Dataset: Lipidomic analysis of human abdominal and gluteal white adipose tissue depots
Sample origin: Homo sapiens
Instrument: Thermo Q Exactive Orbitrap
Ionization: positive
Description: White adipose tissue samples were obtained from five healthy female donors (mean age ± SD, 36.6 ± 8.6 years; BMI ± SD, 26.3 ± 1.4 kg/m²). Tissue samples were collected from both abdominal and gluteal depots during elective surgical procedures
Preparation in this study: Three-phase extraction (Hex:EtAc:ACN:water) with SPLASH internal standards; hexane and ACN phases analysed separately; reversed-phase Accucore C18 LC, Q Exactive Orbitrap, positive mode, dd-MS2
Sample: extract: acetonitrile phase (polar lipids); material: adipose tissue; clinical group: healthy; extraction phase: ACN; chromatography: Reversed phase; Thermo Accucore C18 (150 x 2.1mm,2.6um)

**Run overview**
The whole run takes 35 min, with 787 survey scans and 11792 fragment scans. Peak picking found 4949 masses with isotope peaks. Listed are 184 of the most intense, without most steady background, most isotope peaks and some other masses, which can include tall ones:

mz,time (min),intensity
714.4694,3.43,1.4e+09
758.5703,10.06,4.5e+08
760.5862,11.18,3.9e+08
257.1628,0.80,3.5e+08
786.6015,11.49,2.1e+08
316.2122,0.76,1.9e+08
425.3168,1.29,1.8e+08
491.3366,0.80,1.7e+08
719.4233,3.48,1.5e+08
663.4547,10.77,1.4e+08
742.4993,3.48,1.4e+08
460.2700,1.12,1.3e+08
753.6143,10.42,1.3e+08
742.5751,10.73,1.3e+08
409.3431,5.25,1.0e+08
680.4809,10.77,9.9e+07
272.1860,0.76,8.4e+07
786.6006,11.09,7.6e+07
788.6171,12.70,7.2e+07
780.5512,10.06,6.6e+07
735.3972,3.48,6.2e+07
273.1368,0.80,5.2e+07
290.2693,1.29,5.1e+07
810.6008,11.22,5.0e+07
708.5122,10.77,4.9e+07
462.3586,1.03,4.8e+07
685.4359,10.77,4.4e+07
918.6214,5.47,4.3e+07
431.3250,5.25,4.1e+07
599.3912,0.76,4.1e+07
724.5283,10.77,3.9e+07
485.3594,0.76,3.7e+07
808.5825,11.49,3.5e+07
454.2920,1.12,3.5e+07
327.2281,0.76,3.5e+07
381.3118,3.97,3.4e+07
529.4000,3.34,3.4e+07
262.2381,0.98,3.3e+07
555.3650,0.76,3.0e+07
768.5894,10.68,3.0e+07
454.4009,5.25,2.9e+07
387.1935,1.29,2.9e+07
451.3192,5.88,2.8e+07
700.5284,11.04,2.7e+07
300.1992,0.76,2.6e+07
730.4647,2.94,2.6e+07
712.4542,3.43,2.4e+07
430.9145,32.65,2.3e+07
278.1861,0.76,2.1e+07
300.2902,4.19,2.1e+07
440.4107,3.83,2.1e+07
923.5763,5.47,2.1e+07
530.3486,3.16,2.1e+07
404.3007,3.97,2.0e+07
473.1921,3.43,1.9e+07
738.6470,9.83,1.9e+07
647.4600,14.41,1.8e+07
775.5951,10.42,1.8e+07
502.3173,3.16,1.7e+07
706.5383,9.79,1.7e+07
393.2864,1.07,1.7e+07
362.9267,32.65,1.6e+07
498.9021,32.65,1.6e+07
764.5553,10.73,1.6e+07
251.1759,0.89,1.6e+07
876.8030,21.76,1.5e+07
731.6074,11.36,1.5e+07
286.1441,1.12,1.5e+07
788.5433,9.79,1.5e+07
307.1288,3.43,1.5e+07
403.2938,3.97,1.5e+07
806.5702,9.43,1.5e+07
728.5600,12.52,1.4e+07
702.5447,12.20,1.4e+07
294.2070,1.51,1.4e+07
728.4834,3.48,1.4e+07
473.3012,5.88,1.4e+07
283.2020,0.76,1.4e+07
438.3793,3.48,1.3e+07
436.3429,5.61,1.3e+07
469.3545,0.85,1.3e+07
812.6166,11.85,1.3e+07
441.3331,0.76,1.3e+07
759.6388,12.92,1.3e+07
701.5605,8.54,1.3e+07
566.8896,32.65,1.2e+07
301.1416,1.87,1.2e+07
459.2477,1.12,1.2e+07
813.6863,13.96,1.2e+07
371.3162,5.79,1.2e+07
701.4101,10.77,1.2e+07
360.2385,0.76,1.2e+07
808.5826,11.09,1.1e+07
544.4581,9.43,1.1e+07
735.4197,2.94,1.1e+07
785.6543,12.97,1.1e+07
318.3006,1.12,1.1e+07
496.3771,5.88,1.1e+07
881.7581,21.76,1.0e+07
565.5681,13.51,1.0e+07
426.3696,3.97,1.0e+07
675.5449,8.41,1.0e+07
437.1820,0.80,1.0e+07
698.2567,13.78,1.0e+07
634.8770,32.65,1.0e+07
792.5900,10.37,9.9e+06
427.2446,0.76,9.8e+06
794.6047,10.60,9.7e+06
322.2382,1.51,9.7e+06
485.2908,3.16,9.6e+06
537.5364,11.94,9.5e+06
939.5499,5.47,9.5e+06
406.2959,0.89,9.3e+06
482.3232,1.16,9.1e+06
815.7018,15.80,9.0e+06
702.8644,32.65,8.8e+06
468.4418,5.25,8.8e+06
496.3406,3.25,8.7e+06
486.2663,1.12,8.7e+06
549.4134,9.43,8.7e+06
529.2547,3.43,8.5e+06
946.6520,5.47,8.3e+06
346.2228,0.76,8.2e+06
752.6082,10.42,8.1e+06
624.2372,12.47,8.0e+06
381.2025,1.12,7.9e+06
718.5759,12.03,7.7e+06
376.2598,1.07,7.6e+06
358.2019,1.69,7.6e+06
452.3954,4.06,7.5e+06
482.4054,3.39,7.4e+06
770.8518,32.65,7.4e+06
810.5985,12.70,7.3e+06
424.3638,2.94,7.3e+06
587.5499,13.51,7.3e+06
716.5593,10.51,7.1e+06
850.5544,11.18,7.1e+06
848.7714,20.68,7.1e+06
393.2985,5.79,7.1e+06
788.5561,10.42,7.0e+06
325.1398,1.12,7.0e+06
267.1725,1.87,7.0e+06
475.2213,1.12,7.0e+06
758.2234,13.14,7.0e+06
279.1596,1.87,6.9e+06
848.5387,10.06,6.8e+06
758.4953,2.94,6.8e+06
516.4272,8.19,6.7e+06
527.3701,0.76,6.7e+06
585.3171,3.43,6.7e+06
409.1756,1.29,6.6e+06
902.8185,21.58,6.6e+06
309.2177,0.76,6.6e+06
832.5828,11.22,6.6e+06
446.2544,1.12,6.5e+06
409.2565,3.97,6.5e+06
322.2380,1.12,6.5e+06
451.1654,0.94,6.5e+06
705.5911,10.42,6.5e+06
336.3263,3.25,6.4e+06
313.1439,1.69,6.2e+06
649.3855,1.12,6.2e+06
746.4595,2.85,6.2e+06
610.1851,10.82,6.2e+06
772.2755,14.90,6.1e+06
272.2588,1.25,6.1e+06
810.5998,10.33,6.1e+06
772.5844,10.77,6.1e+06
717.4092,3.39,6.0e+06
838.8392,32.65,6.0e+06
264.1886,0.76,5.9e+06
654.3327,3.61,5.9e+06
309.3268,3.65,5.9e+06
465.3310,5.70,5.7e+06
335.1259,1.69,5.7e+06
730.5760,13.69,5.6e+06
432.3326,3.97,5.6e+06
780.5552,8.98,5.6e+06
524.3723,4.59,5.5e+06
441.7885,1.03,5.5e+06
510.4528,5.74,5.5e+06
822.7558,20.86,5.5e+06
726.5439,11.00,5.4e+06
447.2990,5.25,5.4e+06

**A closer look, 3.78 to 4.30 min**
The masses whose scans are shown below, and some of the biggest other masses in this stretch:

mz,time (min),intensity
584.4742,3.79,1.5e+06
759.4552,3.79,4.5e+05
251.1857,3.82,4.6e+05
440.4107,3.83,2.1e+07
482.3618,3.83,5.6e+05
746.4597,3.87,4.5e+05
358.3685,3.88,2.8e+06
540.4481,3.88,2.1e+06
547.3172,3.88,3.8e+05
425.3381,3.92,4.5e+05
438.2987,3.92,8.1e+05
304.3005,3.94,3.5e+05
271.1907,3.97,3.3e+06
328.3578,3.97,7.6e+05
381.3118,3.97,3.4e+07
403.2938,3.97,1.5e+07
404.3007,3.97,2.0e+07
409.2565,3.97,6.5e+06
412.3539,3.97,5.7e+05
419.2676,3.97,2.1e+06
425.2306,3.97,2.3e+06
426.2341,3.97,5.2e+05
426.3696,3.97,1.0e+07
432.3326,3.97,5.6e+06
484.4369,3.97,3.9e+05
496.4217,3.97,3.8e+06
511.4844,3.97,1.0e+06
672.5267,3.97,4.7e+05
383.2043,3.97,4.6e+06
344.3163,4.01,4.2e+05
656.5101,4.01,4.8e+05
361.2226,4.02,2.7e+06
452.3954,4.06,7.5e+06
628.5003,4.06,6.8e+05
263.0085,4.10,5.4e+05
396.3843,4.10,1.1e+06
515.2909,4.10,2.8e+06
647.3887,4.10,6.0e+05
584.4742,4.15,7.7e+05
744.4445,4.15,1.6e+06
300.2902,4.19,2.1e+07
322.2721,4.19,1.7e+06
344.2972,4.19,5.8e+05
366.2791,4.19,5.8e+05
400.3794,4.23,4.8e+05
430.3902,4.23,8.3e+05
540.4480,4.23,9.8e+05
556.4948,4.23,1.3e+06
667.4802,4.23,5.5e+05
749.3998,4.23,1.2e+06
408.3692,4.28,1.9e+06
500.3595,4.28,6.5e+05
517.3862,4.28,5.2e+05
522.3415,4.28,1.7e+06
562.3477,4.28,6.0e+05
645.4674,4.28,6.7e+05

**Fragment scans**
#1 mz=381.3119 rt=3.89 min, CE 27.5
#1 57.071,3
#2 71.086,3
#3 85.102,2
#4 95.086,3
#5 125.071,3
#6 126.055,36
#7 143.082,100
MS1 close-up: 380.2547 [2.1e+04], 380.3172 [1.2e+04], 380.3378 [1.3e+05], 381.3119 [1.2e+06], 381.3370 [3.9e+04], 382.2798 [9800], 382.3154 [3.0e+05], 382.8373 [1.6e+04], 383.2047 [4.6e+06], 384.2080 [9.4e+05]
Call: Likely formula C22H40N2O3 ([M+H]+, ion C22H41N2O3+). Estimated probability 0.80.
Structure candidates for C22H40N2O3 [M+H]+, most likely first: CCCCCCCCCCCCCCCC(=O)NCCN1C(=O)CCC1=O (in silico) 0.22 | something else 0.78
Assigned peaks: 143.082 C6H11N2O2+ | 126.055 C6H8NO2+

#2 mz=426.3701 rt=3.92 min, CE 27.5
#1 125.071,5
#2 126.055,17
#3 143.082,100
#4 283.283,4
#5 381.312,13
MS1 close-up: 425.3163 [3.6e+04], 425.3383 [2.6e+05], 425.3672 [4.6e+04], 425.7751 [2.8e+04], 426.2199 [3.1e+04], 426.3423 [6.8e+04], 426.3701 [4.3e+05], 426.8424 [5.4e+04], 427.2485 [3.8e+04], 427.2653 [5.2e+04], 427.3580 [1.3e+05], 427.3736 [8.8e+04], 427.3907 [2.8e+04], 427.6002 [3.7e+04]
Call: Formula candidates: C24H48N3O3+, score 0.89. If right, neutral C24H47N3O3, [M+H]+. Assuming C24H48N3O3+: assigned ions: 381.312 C22H41N2O3+, 143.082 C6H11N2O2+, 126.055 C6H8NO2+, 125.071 C6H9N2O+. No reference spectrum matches.

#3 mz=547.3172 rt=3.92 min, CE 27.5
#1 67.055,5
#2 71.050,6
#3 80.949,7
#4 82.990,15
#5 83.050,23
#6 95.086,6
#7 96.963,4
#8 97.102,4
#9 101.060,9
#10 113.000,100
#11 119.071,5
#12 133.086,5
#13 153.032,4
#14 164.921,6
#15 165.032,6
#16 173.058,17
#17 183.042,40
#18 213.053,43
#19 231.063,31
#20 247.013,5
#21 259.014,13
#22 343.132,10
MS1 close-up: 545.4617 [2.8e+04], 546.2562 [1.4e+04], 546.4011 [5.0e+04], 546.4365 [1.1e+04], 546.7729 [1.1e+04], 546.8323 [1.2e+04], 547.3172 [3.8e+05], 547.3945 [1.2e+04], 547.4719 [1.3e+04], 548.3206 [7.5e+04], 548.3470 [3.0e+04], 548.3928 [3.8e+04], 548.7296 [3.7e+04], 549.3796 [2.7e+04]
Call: Tentative composition C24H53O9P2+. Estimated probability 0.50.
Assigned peaks: 259.014 C6H13O7P2+ | 213.053 C6H14O6P+ | 183.042 C5H12O5P+ | 173.058 C4H14O5P+ | 165.032 C5H10O4P+ | 153.032 C4H10O4P+ | 133.086 C6H13O3+ | 119.071 C5H11O3+ | 113.000 CH6O4P+ | 101.060 C5H9O2+ | 97.102 C7H13+ | 95.086 C7H11+ | 83.050 C5H7O+ | 82.990 H4O3P+ | 71.050 C4H7O+ | 67.055 C5H7+

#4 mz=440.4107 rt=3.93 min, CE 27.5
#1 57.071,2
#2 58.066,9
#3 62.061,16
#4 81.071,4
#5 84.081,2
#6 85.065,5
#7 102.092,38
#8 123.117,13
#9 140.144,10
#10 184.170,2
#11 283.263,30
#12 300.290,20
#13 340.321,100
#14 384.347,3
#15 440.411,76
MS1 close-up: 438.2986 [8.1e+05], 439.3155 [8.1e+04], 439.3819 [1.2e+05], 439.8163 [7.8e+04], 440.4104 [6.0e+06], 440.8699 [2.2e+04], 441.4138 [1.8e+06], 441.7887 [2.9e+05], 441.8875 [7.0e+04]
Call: Likely formula C27H53NO3 ([M+H]+, ion C27H54NO3+). Estimated probability 0.97. Likely class: Fatty Acyls.
Structure candidates for C27H53NO3 [M+H]+, most likely first: CCCCCCCCCCCCCCCC(=O)OCCN1C(C)(C)CC(O)CC1(C)C (in silico) 0.20 | something else 0.80
Assigned peaks: 440.411 C27H54NO3+ (precursor) | 300.290 C18H38NO2+ | 283.263 C18H35O2+ | 140.144 C9H18N+ | 123.117 C9H15+ | 102.092 C5H12NO+ | 85.065 C5H9O+ | 81.071 C6H9+ | 62.061 C2H8NO+ | 58.066 C3H8N+

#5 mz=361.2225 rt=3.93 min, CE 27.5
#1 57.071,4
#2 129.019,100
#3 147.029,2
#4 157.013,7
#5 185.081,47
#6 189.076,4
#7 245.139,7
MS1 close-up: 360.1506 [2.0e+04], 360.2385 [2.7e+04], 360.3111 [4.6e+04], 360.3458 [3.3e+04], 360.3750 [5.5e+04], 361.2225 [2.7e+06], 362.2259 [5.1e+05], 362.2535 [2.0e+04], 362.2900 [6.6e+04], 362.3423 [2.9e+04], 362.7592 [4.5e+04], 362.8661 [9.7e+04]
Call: Neutral formula C18H32O7 ([M+H]+); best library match Tributyl citrate, SMILES C(CCC)OC(=O)C(O)(CC(=O)OCCCC)CC(=O)OCCCC. No standard was run, so an isomer is possible. Class: Organic acids and derivatives / Carboxylic acids and derivatives.
Assigned peaks: 185.081 C9H13O4+ | 157.013 C6H5O5+ | 129.019 C5H5O4+ | 57.071 C4H9+

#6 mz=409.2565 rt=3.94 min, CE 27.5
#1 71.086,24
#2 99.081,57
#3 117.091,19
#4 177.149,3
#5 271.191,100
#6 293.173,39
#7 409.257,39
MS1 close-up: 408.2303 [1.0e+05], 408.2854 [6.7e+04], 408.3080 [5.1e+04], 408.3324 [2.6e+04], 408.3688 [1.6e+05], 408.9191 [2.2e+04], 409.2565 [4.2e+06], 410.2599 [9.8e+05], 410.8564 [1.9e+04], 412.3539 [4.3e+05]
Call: [M+Na]+ of C21H38O6, probably Tricaproin (C6:0), CCCCCC(=O)OCC(COC(=O)CCCCC)OC(=O)CCCCC. Estimated probability 0.71. Likely class: Glycerolipids.
Structure candidates for C21H38O6 [M+Na]+, most likely first: Tricaproin (C6:0), CCCCCC(=O)OCC(COC(=O)CCCCC)OC(=O)CCCCC 0.71 | 2,3-bis(2-methylpentanoyloxy)propyl 2-methylpentanoate, CCCC(C)C(=O)OCC(COC(=O)C(C)CCC)OC(=O)C(C)CCC 0.04 | 2,3-bis(2-ethylbutanoyloxy)propyl 2-ethylbutanoate, CCC(CC)C(=O)OCC(COC(=O)C(CC)CC)OC(=O)C(CC)CC 0.04 | something else 0.21
Assigned peaks: 409.257 C21H38NaO6+ (precursor) | 293.173 C15H26NaO4+ | 271.191 C15H27O4+ | 117.091 C6H13O2+ | 99.081 C6H11O+ | 71.086 C5H11+

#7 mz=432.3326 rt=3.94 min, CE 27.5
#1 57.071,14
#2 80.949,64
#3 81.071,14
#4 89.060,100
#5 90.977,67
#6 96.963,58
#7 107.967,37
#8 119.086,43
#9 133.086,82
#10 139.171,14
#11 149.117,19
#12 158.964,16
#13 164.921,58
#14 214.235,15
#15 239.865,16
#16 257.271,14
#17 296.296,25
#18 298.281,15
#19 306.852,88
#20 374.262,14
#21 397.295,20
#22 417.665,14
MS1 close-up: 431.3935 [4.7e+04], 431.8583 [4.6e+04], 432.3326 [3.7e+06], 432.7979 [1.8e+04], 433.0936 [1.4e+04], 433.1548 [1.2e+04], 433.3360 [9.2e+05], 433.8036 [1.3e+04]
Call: Small ions: 133.086 C6H13O3+, 119.086 C9H11+, 89.060 C4H9O2+, 81.071 C6H9+. No formula scored well. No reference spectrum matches.

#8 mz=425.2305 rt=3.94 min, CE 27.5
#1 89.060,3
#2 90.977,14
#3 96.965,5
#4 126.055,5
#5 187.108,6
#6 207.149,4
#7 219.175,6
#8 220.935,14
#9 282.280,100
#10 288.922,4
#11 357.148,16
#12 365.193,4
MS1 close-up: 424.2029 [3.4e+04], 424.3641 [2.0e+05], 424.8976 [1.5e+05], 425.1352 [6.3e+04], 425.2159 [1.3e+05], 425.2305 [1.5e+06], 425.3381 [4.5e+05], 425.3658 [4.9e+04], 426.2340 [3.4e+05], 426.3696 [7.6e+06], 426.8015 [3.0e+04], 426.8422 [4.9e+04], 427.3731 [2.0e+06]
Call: Appears at about the same time as scan 6, and together they fit one molecule, C21H38O6, as [M+Na]+ there and [M+K]+ here. So this ion is probably C21H38KO6+.

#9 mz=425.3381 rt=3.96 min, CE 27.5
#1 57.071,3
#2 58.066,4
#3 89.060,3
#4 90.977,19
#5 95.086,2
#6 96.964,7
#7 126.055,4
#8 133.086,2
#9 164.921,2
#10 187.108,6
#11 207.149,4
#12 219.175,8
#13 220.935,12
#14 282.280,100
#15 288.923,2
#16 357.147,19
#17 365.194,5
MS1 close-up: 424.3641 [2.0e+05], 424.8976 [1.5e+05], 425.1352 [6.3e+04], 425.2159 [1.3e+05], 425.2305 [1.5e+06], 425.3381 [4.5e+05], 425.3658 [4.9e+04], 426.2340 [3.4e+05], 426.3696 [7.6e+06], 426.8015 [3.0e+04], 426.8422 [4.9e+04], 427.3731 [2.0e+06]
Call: Formula candidates: C24H45N2O4+, score 0.44. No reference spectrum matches. The spectrum may be mixed.

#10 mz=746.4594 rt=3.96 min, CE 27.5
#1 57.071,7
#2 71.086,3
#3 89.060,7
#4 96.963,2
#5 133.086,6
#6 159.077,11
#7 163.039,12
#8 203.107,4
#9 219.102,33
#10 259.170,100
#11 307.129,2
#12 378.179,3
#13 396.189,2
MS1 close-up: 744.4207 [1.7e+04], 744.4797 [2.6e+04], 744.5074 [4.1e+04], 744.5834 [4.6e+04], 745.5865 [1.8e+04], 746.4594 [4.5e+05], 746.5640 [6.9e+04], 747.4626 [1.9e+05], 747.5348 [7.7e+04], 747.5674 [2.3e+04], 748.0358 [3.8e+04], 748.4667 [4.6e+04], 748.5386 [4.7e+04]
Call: Small ions: 159.077 C6H11N2O3+, 133.086 C6H13O3+, 89.060 C4H9O2+. Formula candidates: C40H64N3O10+, score 0.18. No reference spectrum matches.

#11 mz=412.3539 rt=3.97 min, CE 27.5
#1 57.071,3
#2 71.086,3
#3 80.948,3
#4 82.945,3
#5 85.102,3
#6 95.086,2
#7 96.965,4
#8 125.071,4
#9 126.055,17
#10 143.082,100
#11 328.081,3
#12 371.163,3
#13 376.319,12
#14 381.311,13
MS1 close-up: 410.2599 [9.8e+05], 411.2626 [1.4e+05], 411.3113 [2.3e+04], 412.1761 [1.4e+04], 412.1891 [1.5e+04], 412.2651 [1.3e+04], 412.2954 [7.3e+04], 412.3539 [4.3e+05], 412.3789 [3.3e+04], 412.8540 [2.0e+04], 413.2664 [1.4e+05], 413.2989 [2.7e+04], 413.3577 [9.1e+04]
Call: Tentative composition C23H46N3O3+. Estimated probability 0.53.
Assigned peaks: 143.082 C6H11N2O2+ | 126.055 C6H8NO2+

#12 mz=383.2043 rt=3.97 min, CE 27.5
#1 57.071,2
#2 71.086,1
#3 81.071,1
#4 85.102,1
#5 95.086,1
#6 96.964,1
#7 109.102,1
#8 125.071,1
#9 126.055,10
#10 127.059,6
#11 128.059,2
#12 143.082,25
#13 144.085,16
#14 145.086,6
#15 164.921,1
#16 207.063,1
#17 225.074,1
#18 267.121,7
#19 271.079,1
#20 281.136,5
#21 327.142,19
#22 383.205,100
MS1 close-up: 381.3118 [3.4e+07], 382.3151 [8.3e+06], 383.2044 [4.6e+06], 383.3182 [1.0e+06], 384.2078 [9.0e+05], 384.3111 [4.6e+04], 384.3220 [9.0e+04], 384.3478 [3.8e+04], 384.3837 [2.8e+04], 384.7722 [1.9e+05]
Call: Composition C18H32NaO7+; not identified further. A better scan would help confirm this.

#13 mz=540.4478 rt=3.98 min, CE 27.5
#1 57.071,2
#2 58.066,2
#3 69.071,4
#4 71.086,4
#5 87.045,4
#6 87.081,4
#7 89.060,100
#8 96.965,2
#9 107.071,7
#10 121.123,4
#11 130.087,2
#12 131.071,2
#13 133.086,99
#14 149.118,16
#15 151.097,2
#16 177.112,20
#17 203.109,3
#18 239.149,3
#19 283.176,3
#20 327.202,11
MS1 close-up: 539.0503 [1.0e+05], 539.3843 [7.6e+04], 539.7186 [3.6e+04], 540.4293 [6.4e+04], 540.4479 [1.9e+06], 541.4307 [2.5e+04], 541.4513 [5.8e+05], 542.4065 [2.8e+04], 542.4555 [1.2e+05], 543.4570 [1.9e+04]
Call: Tentatively CCCCCCCCCCCCCCOCCOCCOCCOCCOCCOCCOCCO or a related isomer (C28H58O8, [M+NH4]+). Estimated probability 0.58. Likely class: Organooxygen compounds.
Assigned peaks: 149.118 C7H17O3+ | 107.071 C4H11O3+ | 87.081 C5H11O+

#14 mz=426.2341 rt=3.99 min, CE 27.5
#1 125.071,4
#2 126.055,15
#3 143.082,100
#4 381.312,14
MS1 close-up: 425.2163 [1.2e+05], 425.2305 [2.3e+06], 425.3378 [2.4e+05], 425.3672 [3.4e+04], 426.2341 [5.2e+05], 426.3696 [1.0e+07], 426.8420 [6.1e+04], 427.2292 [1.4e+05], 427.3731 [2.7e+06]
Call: Small ions: 143.082 C6H11N2O2+, 126.055 C6H8NO2+. No formula scored well. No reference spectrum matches. The spectrum may be mixed.

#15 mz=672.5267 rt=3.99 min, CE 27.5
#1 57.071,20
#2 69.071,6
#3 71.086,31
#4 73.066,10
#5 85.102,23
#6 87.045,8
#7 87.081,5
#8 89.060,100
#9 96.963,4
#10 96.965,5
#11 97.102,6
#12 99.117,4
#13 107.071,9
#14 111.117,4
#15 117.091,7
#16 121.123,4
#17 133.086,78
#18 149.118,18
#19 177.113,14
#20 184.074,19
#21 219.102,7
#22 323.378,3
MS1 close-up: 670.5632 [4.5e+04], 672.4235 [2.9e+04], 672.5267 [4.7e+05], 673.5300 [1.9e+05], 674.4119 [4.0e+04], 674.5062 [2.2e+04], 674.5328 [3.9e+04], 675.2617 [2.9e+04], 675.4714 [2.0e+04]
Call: Tentatively CCCCCCCCCCCCCCOCCOCCOCCOCCOCCOCCOCCOCCOCCOCCO or a related isomer (C34H70O11, [M+NH4]+). Estimated probability 0.58. Likely class: Organooxygen compounds.
Assigned peaks: 219.102 C13H15O3+ | 177.113 C8H17O4+ | 149.118 C7H17O3+ | 133.086 C6H13O3+ | 117.091 C6H13O2+ | 111.117 C8H15+ | 107.071 C4H11O3+ | 97.102 C7H13+ | 89.060 C4H9O2+ | 87.081 C5H11O+ | 87.045 C4H7O2+ | 85.102 C6H13+ | 73.066 C4H9O+ | 71.086 C5H11+ | 69.071 C5H9+ | 57.071 C4H9+

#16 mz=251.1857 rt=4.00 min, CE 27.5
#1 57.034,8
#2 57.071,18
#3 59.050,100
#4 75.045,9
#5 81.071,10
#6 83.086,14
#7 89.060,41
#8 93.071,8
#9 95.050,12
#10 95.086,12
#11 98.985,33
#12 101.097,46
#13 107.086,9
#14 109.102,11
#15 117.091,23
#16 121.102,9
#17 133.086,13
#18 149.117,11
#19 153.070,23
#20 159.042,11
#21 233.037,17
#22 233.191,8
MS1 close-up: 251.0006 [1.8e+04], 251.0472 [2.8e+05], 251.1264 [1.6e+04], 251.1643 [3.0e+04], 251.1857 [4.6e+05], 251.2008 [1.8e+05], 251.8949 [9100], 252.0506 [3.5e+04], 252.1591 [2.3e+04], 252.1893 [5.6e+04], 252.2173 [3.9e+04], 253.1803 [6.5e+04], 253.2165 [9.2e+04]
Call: Likely formula C12H26O5 ([M+H]+, ion C12H27O5+). Estimated probability 0.97.
Assigned peaks: 149.117 C7H17O3+ | 133.086 C6H13O3+ | 121.102 C9H13+ | 117.091 C6H13O2+ | 109.102 C8H13+ | 107.086 C8H11+ | 101.097 C6H13O+ | 95.086 C7H11+ | 95.050 C6H7O+ | 93.071 C7H9+ | 89.060 C4H9O2+ | 83.086 C6H11+ | 81.071 C6H9+ | 75.045 C3H7O2+ | 59.050 C3H7O+ | 57.071 C4H9+ | 57.034 C3H5O+

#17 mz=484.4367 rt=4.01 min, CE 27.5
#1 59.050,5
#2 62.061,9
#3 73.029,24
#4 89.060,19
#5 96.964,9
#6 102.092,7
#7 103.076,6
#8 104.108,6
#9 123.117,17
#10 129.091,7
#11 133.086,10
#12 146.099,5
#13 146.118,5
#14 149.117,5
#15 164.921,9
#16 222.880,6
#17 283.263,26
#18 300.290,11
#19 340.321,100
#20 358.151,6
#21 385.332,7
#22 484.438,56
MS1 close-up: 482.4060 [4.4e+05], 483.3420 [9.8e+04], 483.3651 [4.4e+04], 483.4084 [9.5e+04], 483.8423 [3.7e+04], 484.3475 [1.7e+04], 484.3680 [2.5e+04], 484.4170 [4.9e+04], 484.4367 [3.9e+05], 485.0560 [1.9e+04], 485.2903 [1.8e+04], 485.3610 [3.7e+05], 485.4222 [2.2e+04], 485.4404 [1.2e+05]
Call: Composition C29H58NO4+; not identified further. Estimated probability 0.92.
Assigned peaks: 484.438 C29H58NO4+ (precursor) | 385.332 C23H45O4+ (C6H13N lost) | 340.321 C21H42NO2+ | 300.290 C18H38NO2+ | 283.263 C18H35O2+ | 149.117 C7H17O3+ | 146.118 C7H16NO2+ | 129.091 C7H13O2+ | 123.117 C9H15+ | 104.108 C5H14NO+ | 103.076 C5H11O2+ | 102.092 C5H12NO+ | 73.029 C3H5O2+ | 62.061 C2H8NO+ | 59.050 C3H7O+

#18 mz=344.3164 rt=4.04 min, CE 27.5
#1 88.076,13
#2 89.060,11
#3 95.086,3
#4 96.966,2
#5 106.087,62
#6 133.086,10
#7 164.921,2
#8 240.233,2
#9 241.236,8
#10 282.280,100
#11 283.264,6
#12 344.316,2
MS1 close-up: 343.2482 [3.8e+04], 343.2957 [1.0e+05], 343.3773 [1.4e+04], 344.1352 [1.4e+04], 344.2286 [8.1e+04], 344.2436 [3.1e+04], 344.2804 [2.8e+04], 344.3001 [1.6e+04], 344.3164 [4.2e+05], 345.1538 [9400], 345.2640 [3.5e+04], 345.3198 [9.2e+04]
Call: Likely formula C20H41NO3 ([M+H]+, ion C20H42NO3+). Estimated probability 0.99. Likely class: Fatty Acyls.
Structure candidates for C20H41NO3 [M+H]+, most likely first: N-[2-(2-hydroxyethoxy)ethyl]hexadecanamide, CCCCCCCCCCCCCCCC(=O)NCCOCCO 0.47 | something else 0.53
Assigned peaks: 344.316 C20H42NO3+ (precursor) | 283.264 C18H35O2+ (C2H7NO lost) | 282.280 C18H36NO+ (C2H6O2 lost) | 106.087 C4H12NO2+ | 88.076 C4H10NO+

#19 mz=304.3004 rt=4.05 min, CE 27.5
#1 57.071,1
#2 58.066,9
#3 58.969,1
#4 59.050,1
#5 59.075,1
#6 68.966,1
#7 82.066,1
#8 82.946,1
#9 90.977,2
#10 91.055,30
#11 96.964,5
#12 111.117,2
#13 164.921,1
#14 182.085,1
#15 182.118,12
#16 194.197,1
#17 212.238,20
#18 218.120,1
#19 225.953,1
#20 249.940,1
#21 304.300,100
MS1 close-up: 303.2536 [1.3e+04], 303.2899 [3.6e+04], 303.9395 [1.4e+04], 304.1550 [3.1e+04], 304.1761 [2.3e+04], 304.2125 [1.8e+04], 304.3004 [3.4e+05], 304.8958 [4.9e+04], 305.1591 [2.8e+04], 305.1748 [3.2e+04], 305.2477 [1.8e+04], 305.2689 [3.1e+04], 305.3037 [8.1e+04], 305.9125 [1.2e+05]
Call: [M]+ of C21H38N: Benzododecinium, CCCCCCCCCCCC[N+](C)(C)Cc1ccccc1, or an isomer much like it. Estimated probability 0.98. Likely class: Benzene and substituted derivatives.
Assigned peaks: 304.300 C21H38N+ (precursor) | 212.238 C14H30N+ (C7H8 lost) | 111.117 C8H15+ | 91.055 C7H7+ | 58.066 C3H8N+

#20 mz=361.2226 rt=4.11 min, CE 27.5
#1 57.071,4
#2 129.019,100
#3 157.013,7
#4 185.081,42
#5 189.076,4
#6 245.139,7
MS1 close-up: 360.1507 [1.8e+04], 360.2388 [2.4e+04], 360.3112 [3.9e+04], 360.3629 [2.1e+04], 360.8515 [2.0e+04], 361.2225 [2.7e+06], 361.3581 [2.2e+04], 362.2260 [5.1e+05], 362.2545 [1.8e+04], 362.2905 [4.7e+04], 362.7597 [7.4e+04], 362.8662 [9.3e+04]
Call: C18H32O7, seen as [M+H]+. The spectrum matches Tributyl citrate, CCCCOC(=O)CC(O)(CC(=O)OCCCC)C(=O)OCCCC (MSI level 2). (Carboxylic acids and derivatives).
Assigned peaks: 185.081 C9H13O4+ | 157.013 C6H5O5+ | 129.019 C5H5O4+ | 57.071 C4H9+

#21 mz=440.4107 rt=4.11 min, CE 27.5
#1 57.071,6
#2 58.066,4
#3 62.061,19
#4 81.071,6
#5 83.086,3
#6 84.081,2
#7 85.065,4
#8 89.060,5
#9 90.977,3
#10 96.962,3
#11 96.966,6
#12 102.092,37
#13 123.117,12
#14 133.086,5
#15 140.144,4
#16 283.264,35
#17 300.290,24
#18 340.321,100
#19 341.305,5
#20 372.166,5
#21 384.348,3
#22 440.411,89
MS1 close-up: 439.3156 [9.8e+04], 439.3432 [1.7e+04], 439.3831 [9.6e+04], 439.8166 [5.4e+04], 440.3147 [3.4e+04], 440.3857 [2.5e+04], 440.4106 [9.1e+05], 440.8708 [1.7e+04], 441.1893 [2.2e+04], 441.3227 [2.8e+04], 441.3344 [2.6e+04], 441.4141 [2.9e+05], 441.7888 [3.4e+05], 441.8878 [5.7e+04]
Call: Likely formula C27H53NO3 ([M+H]+, ion C27H54NO3+). Estimated probability 0.96. Likely class: Fatty Acyls.
Structure candidates for C27H53NO3 [M+H]+, most likely first: CCCCCCCCCCCCCCCC(=O)OCCN1C(C)(C)CC(O)CC1(C)C (in silico) 0.20 | something else 0.80
Assigned peaks: 440.411 C27H54NO3+ (precursor) | 340.321 C21H42NO2+ | 300.290 C18H38NO2+ | 283.264 C18H35O2+ | 140.144 C9H18N+ | 123.117 C9H15+ | 102.092 C5H12NO+ | 81.071 C6H9+ | 62.061 C2H8NO+ | 57.071 C4H9+

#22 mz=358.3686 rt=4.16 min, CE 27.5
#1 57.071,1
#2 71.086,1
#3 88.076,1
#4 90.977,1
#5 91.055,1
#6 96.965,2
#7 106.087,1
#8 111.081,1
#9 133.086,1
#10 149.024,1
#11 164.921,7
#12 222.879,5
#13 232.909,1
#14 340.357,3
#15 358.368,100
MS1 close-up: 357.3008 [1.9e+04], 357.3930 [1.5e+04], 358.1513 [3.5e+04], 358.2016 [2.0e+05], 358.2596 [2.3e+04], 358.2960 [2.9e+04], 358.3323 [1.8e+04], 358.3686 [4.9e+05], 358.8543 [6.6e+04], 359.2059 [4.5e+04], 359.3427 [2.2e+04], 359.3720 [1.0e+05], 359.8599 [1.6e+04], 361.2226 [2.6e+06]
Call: Composition C22H48NO2+; not identified further.

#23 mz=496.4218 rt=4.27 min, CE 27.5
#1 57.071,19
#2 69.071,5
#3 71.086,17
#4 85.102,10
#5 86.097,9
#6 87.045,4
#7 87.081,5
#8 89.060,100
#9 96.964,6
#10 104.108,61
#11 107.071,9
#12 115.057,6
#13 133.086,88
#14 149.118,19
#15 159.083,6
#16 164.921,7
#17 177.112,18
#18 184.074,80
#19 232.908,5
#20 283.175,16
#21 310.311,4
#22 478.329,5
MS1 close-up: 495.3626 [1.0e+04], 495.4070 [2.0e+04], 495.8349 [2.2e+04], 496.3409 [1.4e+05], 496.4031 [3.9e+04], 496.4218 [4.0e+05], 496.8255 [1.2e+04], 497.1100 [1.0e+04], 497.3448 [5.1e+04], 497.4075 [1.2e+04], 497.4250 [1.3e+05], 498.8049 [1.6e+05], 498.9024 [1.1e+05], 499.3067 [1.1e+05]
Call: Small ions: 149.118 C7H17O3+, 133.086 C6H13O3+, 107.071 C4H11O3+, 104.108 C5H14NO+, 89.060 C4H9O2+, 86.097 C5H12N+, 85.102 C6H13+. No formula scored well. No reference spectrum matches.

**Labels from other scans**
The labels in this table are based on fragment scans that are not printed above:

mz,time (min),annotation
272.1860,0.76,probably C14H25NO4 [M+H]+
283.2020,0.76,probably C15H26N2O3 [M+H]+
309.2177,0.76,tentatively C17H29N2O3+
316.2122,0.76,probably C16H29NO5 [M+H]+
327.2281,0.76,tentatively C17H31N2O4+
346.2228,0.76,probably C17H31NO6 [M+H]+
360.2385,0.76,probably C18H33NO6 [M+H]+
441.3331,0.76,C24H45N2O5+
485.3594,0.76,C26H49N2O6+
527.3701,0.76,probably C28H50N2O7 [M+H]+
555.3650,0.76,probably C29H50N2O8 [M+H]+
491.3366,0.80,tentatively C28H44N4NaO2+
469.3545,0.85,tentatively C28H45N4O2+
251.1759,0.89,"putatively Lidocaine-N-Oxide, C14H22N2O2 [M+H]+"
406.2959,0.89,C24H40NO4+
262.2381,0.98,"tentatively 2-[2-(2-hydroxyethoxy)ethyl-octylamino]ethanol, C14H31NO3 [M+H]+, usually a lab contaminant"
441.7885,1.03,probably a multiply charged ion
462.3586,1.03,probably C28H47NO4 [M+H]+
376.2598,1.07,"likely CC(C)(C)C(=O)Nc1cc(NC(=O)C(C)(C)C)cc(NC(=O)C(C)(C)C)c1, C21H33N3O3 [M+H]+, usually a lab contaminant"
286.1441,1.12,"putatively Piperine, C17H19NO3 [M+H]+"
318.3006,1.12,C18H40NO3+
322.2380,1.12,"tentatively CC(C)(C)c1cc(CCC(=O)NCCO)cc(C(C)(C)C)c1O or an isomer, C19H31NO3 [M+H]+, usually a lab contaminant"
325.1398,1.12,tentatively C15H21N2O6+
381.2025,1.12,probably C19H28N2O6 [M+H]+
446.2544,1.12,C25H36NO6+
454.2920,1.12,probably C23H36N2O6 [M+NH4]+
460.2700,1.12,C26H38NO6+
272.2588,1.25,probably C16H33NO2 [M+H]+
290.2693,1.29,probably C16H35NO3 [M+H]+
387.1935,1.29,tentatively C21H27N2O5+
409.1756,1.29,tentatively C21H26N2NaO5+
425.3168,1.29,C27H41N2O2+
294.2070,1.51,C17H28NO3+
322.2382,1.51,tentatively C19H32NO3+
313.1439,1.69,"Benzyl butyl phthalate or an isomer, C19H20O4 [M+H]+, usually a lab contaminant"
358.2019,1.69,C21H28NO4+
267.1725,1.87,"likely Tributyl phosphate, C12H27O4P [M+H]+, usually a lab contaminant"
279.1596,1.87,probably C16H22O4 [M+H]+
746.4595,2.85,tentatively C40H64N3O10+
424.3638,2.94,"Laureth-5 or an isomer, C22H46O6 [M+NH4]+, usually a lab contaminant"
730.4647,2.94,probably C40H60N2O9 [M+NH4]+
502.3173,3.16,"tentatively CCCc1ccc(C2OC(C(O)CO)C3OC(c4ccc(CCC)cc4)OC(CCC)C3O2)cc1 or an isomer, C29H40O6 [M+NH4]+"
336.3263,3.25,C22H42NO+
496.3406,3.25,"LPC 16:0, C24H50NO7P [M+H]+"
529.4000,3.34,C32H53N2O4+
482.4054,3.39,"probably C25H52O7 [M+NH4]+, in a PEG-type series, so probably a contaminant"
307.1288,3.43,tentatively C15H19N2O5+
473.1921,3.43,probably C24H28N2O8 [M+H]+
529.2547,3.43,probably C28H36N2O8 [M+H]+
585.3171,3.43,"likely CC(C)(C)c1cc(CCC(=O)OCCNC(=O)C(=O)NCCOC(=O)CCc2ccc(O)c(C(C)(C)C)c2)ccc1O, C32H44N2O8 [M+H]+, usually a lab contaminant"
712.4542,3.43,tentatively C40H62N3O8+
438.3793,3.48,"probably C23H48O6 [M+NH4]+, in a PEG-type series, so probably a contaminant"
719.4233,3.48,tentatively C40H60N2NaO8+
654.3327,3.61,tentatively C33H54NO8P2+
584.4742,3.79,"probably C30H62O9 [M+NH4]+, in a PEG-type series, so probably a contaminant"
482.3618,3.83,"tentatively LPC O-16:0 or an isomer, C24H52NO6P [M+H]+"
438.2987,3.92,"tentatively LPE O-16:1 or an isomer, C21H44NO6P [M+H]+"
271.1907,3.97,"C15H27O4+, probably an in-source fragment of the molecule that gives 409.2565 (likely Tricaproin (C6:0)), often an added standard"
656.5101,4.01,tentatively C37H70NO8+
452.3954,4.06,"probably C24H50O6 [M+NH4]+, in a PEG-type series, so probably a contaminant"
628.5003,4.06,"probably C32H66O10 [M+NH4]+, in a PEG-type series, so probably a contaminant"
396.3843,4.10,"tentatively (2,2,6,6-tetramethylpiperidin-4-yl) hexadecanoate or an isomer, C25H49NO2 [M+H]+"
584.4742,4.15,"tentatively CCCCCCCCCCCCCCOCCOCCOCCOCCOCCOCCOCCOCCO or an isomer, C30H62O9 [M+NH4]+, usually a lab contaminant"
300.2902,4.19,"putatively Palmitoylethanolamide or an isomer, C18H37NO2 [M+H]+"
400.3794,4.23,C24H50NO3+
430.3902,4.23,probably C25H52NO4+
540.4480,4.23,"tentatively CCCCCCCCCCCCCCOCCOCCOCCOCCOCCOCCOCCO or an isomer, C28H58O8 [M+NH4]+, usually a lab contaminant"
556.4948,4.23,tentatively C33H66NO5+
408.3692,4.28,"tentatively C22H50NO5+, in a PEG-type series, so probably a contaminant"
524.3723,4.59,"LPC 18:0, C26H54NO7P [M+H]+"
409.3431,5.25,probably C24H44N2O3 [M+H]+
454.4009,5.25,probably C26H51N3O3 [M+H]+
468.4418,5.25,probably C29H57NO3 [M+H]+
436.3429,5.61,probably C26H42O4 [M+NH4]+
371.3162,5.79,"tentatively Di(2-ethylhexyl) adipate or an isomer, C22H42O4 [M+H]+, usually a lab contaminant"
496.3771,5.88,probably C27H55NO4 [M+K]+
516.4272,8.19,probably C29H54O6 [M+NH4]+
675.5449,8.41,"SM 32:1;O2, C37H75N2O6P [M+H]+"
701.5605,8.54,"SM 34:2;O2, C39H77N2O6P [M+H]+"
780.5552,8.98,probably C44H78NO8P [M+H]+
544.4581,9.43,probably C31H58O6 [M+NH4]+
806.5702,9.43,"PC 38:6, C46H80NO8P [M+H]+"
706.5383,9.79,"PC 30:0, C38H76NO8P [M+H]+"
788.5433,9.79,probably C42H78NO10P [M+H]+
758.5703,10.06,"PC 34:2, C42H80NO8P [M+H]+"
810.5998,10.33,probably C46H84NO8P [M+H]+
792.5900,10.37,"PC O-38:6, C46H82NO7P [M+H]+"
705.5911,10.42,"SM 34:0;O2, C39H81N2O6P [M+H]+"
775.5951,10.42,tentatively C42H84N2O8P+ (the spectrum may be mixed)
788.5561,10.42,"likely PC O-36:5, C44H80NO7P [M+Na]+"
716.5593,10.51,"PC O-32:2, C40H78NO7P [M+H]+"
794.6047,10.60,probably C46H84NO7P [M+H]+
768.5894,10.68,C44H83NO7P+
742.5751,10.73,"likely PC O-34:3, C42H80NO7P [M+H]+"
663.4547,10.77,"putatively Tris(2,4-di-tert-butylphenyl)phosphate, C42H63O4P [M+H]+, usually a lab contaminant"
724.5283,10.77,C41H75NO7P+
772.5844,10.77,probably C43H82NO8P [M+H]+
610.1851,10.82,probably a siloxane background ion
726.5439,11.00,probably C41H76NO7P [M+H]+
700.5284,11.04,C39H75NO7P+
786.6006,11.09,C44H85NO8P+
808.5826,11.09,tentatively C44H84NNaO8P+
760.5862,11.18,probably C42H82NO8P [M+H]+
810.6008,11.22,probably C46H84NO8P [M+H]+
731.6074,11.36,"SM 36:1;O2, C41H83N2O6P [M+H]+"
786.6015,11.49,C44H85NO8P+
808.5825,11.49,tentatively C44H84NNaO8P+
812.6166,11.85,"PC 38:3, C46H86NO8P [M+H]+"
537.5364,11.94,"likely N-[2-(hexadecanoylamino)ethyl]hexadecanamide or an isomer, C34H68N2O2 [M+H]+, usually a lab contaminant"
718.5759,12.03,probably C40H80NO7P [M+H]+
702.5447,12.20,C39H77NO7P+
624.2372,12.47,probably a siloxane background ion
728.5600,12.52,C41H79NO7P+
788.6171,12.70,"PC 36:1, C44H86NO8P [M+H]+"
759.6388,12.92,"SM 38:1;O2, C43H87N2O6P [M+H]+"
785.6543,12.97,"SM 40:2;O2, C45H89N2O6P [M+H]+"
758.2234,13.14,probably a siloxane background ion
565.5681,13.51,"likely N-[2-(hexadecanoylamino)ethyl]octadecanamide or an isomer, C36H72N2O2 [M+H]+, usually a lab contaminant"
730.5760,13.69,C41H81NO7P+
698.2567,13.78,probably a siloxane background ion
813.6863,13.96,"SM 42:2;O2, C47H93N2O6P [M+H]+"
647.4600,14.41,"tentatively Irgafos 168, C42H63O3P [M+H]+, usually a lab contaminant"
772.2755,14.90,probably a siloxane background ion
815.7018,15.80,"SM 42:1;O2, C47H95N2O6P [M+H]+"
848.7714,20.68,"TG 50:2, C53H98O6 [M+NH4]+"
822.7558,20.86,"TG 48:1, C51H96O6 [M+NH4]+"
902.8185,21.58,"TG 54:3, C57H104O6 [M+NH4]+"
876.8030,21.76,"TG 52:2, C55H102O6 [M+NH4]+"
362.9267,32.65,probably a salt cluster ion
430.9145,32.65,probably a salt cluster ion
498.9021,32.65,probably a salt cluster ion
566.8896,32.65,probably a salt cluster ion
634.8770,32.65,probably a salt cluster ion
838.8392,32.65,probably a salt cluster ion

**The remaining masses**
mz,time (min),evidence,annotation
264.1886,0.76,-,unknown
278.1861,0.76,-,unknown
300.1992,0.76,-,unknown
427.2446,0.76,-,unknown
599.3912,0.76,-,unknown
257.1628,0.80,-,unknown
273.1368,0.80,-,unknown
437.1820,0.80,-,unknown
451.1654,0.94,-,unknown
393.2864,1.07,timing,"probably [M+NH4]+ of the molecule that gives 376.2598 (C21H33N3O3), usually a lab contaminant"
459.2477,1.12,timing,probably [M+Na]+ of the molecule that gives 454.2920 (C23H36N2O6)
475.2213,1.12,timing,probably [M+K]+ of the molecule that gives 454.2920 (C23H36N2O6)
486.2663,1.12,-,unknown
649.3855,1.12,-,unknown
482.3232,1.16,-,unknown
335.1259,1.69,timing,"probably [M+Na]+ of the molecule that gives 313.1439 (Benzyl butyl phthalate or an isomer), usually a lab contaminant"
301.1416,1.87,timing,probably [M+Na]+ of the molecule that gives 279.1596 (C16H22O4)
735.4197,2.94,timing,probably [M+Na]+ of the molecule that gives 730.4647 (C40H60N2O9)
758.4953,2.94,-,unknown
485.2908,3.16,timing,probably [M+H]+ of the molecule that gives 502.3173 (C29H40O6)
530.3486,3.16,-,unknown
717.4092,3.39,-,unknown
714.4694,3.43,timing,probably [M+NH4]+ of the molecule that gives 719.4233 (tentatively C40H60N2O8)
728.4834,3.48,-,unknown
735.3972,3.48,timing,probably [M+K]+ of the molecule that gives 719.4233 (tentatively C40H60N2O8)
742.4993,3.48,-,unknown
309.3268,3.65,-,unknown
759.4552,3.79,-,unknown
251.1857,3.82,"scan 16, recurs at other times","probably C12H26O5 [M+H]+ (perhaps background, or a peak's tail)"
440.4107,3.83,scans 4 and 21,probably C27H53NO3 [M+H]+
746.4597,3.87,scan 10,unknown
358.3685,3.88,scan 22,probably C22H48NO2+
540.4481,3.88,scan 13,"tentatively CCCCCCCCCCCCCCOCCOCCOCCOCCOCCOCCOCCO or an isomer, C28H58O8 [M+NH4]+, usually a lab contaminant"
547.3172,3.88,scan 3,tentatively C24H53O9P2+
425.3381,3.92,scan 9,unknown
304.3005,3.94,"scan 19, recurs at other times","Benzododecinium or an isomer, C21H38N [M]+, usually a lab contaminant (perhaps background, or a peak's tail)"
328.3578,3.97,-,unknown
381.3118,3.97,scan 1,probably C22H40N2O3 [M+H]+
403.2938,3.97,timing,probably [M+Na]+ of the molecule that gives 381.3118 (C22H40N2O3)
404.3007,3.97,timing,"probably [M+NH4]+ of the molecule that gives 409.2565 (likely Tricaproin (C6:0)), often an added standard"
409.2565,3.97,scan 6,"likely Tricaproin (C6:0), C21H38O6 [M+Na]+, often an added standard"
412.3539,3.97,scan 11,tentatively C23H46N3O3+
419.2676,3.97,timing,probably [M+K]+ of the molecule that gives 381.3118 (C22H40N2O3)
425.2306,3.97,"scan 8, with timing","probably [M+K]+ of the molecule that gives 409.2565 (likely Tricaproin (C6:0)), often an added standard"
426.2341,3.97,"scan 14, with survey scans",probably an isotope peak of 425.2306
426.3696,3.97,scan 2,unknown
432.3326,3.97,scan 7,unknown
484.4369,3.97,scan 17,C29H58NO4+
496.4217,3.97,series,"probably an ethoxylated polymer, in a series 44.026 Da apart in neutral mass"
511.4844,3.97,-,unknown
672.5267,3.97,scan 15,"tentatively CCCCCCCCCCCCCCOCCOCCOCCOCCOCCOCCOCCOCCOCCOCCO or an isomer, C34H70O11 [M+NH4]+, usually a lab contaminant"
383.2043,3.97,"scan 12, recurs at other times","probably C18H32NaO7+ (perhaps background, or a peak's tail)"
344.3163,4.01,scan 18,probably C20H41NO3 [M+H]+
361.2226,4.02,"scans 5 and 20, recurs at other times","putatively Tributyl citrate, C18H32O7 [M+H]+, usually a lab contaminant (perhaps background, or a peak's tail)"
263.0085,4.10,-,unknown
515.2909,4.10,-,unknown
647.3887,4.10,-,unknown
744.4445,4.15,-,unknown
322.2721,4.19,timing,probably [M+Na]+ of the molecule that gives 300.2902 (putatively Palmitoylethanolamide or an isomer)
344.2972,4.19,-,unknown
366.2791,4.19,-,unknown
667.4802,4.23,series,"probably an ethoxylated polymer, in a series 44.026 Da apart in neutral mass"
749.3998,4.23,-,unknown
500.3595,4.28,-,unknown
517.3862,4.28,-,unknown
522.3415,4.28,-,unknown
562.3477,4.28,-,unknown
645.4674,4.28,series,"probably an ethoxylated polymer, in a series 44.026 Da apart in neutral mass"
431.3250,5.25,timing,probably [M+Na]+ of the molecule that gives 409.3431 (C24H44N2O3)
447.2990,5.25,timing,probably [M+K]+ of the molecule that gives 409.3431 (C24H44N2O3)
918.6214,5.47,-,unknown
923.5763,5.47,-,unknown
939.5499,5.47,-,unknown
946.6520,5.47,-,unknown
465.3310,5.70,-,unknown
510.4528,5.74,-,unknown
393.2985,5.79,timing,"probably [M+Na]+ of the molecule that gives 371.3162 (tentatively Di(2-ethylhexyl) adipate or an isomer), usually a lab contaminant"
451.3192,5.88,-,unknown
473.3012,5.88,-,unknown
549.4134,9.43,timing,probably [M+Na]+ of the molecule that gives 544.4581 (C31H58O6)
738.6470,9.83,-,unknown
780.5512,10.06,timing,probably [M+Na]+ of the molecule that gives 758.5703 (PC 34:2)
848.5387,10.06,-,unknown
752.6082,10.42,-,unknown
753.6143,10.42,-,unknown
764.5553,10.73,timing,probably [M+Na]+ of the molecule that gives 742.5751 (likely PC O-34:3)
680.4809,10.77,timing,"probably [M+NH4]+ of the molecule that gives 663.4547 (putatively Tris(2,4-di-tert-butylphenyl)phosphate), usually a lab contaminant"
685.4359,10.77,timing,"probably [M+Na]+ of the molecule that gives 663.4547 (putatively Tris(2,4-di-tert-butylphenyl)phosphate), usually a lab contaminant"
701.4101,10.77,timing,"probably [M+K]+ of the molecule that gives 663.4547 (putatively Tris(2,4-di-tert-butylphenyl)phosphate), usually a lab contaminant"
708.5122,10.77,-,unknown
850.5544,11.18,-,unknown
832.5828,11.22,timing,probably [M+Na]+ of the molecule that gives 810.6008 (C46H84NO8P)
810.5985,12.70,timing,probably [M+Na]+ of the molecule that gives 788.6171 (PC 36:1)
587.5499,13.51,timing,"probably [M+Na]+ of the molecule that gives 565.5681 (likely N-[2-(hexadecanoylamino)ethyl]octadecanamide or an isomer), usually a lab contaminant"
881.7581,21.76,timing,probably [M+Na]+ of the molecule that gives 876.8030 (TG 52:2)
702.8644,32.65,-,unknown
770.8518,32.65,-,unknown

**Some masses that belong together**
- At 1.07 min, 2 masses probably come from one molecule, likely CC(C)(C)C(=O)Nc1cc(NC(=O)C(C)(C)C)cc(NC(=O)C(C)(C)C)c1 (C21H33N3O3), usually a lab contaminant: 376.2598 [M+H]+ and 393.2864 [M+NH4]+.
- At 1.12 min, 3 masses probably come from one molecule, C23H36N2O6: 454.2920 [M+NH4]+, 459.2477 [M+Na]+ and 475.2213 [M+K]+.
- At 1.69 min, 2 masses probably come from one molecule, Benzyl butyl phthalate or an isomer (C19H20O4), usually a lab contaminant: 313.1439 [M+H]+ and 335.1259 [M+Na]+.
- At 1.87 min, 2 masses probably come from one molecule, C16H22O4: 279.1596 [M+H]+ and 301.1416 [M+Na]+.
- At 2.94 min, 2 masses probably come from one molecule, C40H60N2O9: 730.4647 [M+NH4]+ and 735.4197 [M+Na]+.
- At 3.16 min, 2 masses probably come from one molecule, tentatively CCCc1ccc(C2OC(C(O)CO)C3OC(c4ccc(CCC)cc4)OC(CCC)C3O2)cc1 or an isomer (C29H40O6): 502.3173 [M+NH4]+ and 485.2908 [M+H]+.
- At 3.48 min, 3 masses probably come from one molecule, C40H60N2O8: 719.4233 [M+Na]+, 714.4694 [M+NH4]+ and 735.3972 [M+K]+.
- At 3.97 min, 4 masses probably come from one molecule, likely Tricaproin (C6:0) (C21H38O6), often an added standard: 409.2565 [M+Na]+, 404.3007 [M+NH4]+, 425.2306 [M+K]+ and 271.1907 fragment.
- At 3.97 min, 3 masses probably come from one molecule, C22H40N2O3: 381.3118 [M+H]+, 403.2938 [M+Na]+ and 419.2676 [M+K]+.
- At 4.19 min, 2 masses probably come from one molecule, putatively Palmitoylethanolamide or an isomer (C18H37NO2): 300.2902 [M+H]+ and 322.2721 [M+Na]+.
- At 5.25 min, 3 masses probably come from one molecule, C24H44N2O3: 409.3431 [M+H]+, 431.3250 [M+Na]+ and 447.2990 [M+K]+.
- At 5.79 min, 2 masses probably come from one molecule, tentatively Di(2-ethylhexyl) adipate or an isomer (C22H42O4), usually a lab contaminant: 371.3162 [M+H]+ and 393.2985 [M+Na]+.
- At 9.43 min, 2 masses probably come from one molecule, C31H58O6: 544.4581 [M+NH4]+ and 549.4134 [M+Na]+.
- At 10.06 min, 2 masses probably come from one molecule, PC 34:2 (C42H80NO8P): 758.5703 [M+H]+ and 780.5512 [M+Na]+.
- At 10.73 min, 2 masses probably come from one molecule, likely PC O-34:3 (C42H80NO7P): 742.5751 [M+H]+ and 764.5553 [M+Na]+.
- At 10.77 min, 4 masses probably come from one molecule, putatively Tris(2,4-di-tert-butylphenyl)phosphate (C42H63O4P), usually a lab contaminant: 663.4547 [M+H]+, 685.4359 [M+Na]+, 680.4809 [M+NH4]+ and 701.4101 [M+K]+.
- At 11.22 min, 2 masses probably come from one molecule, C46H84NO8P: 810.6008 [M+H]+ and 832.5828 [M+Na]+.
- At 12.70 min, 2 masses probably come from one molecule, PC 36:1 (C44H86NO8P): 788.6171 [M+H]+ and 810.5985 [M+Na]+.
- At 13.51 min, 2 masses probably come from one molecule, likely N-[2-(hexadecanoylamino)ethyl]octadecanamide or an isomer (C36H72N2O2), usually a lab contaminant: 565.5681 [M+H]+ and 587.5499 [M+Na]+.
- At 21.76 min, 2 masses probably come from one molecule, TG 52:2 (C55H102O6): 876.8030 [M+NH4]+ and 881.7581 [M+Na]+.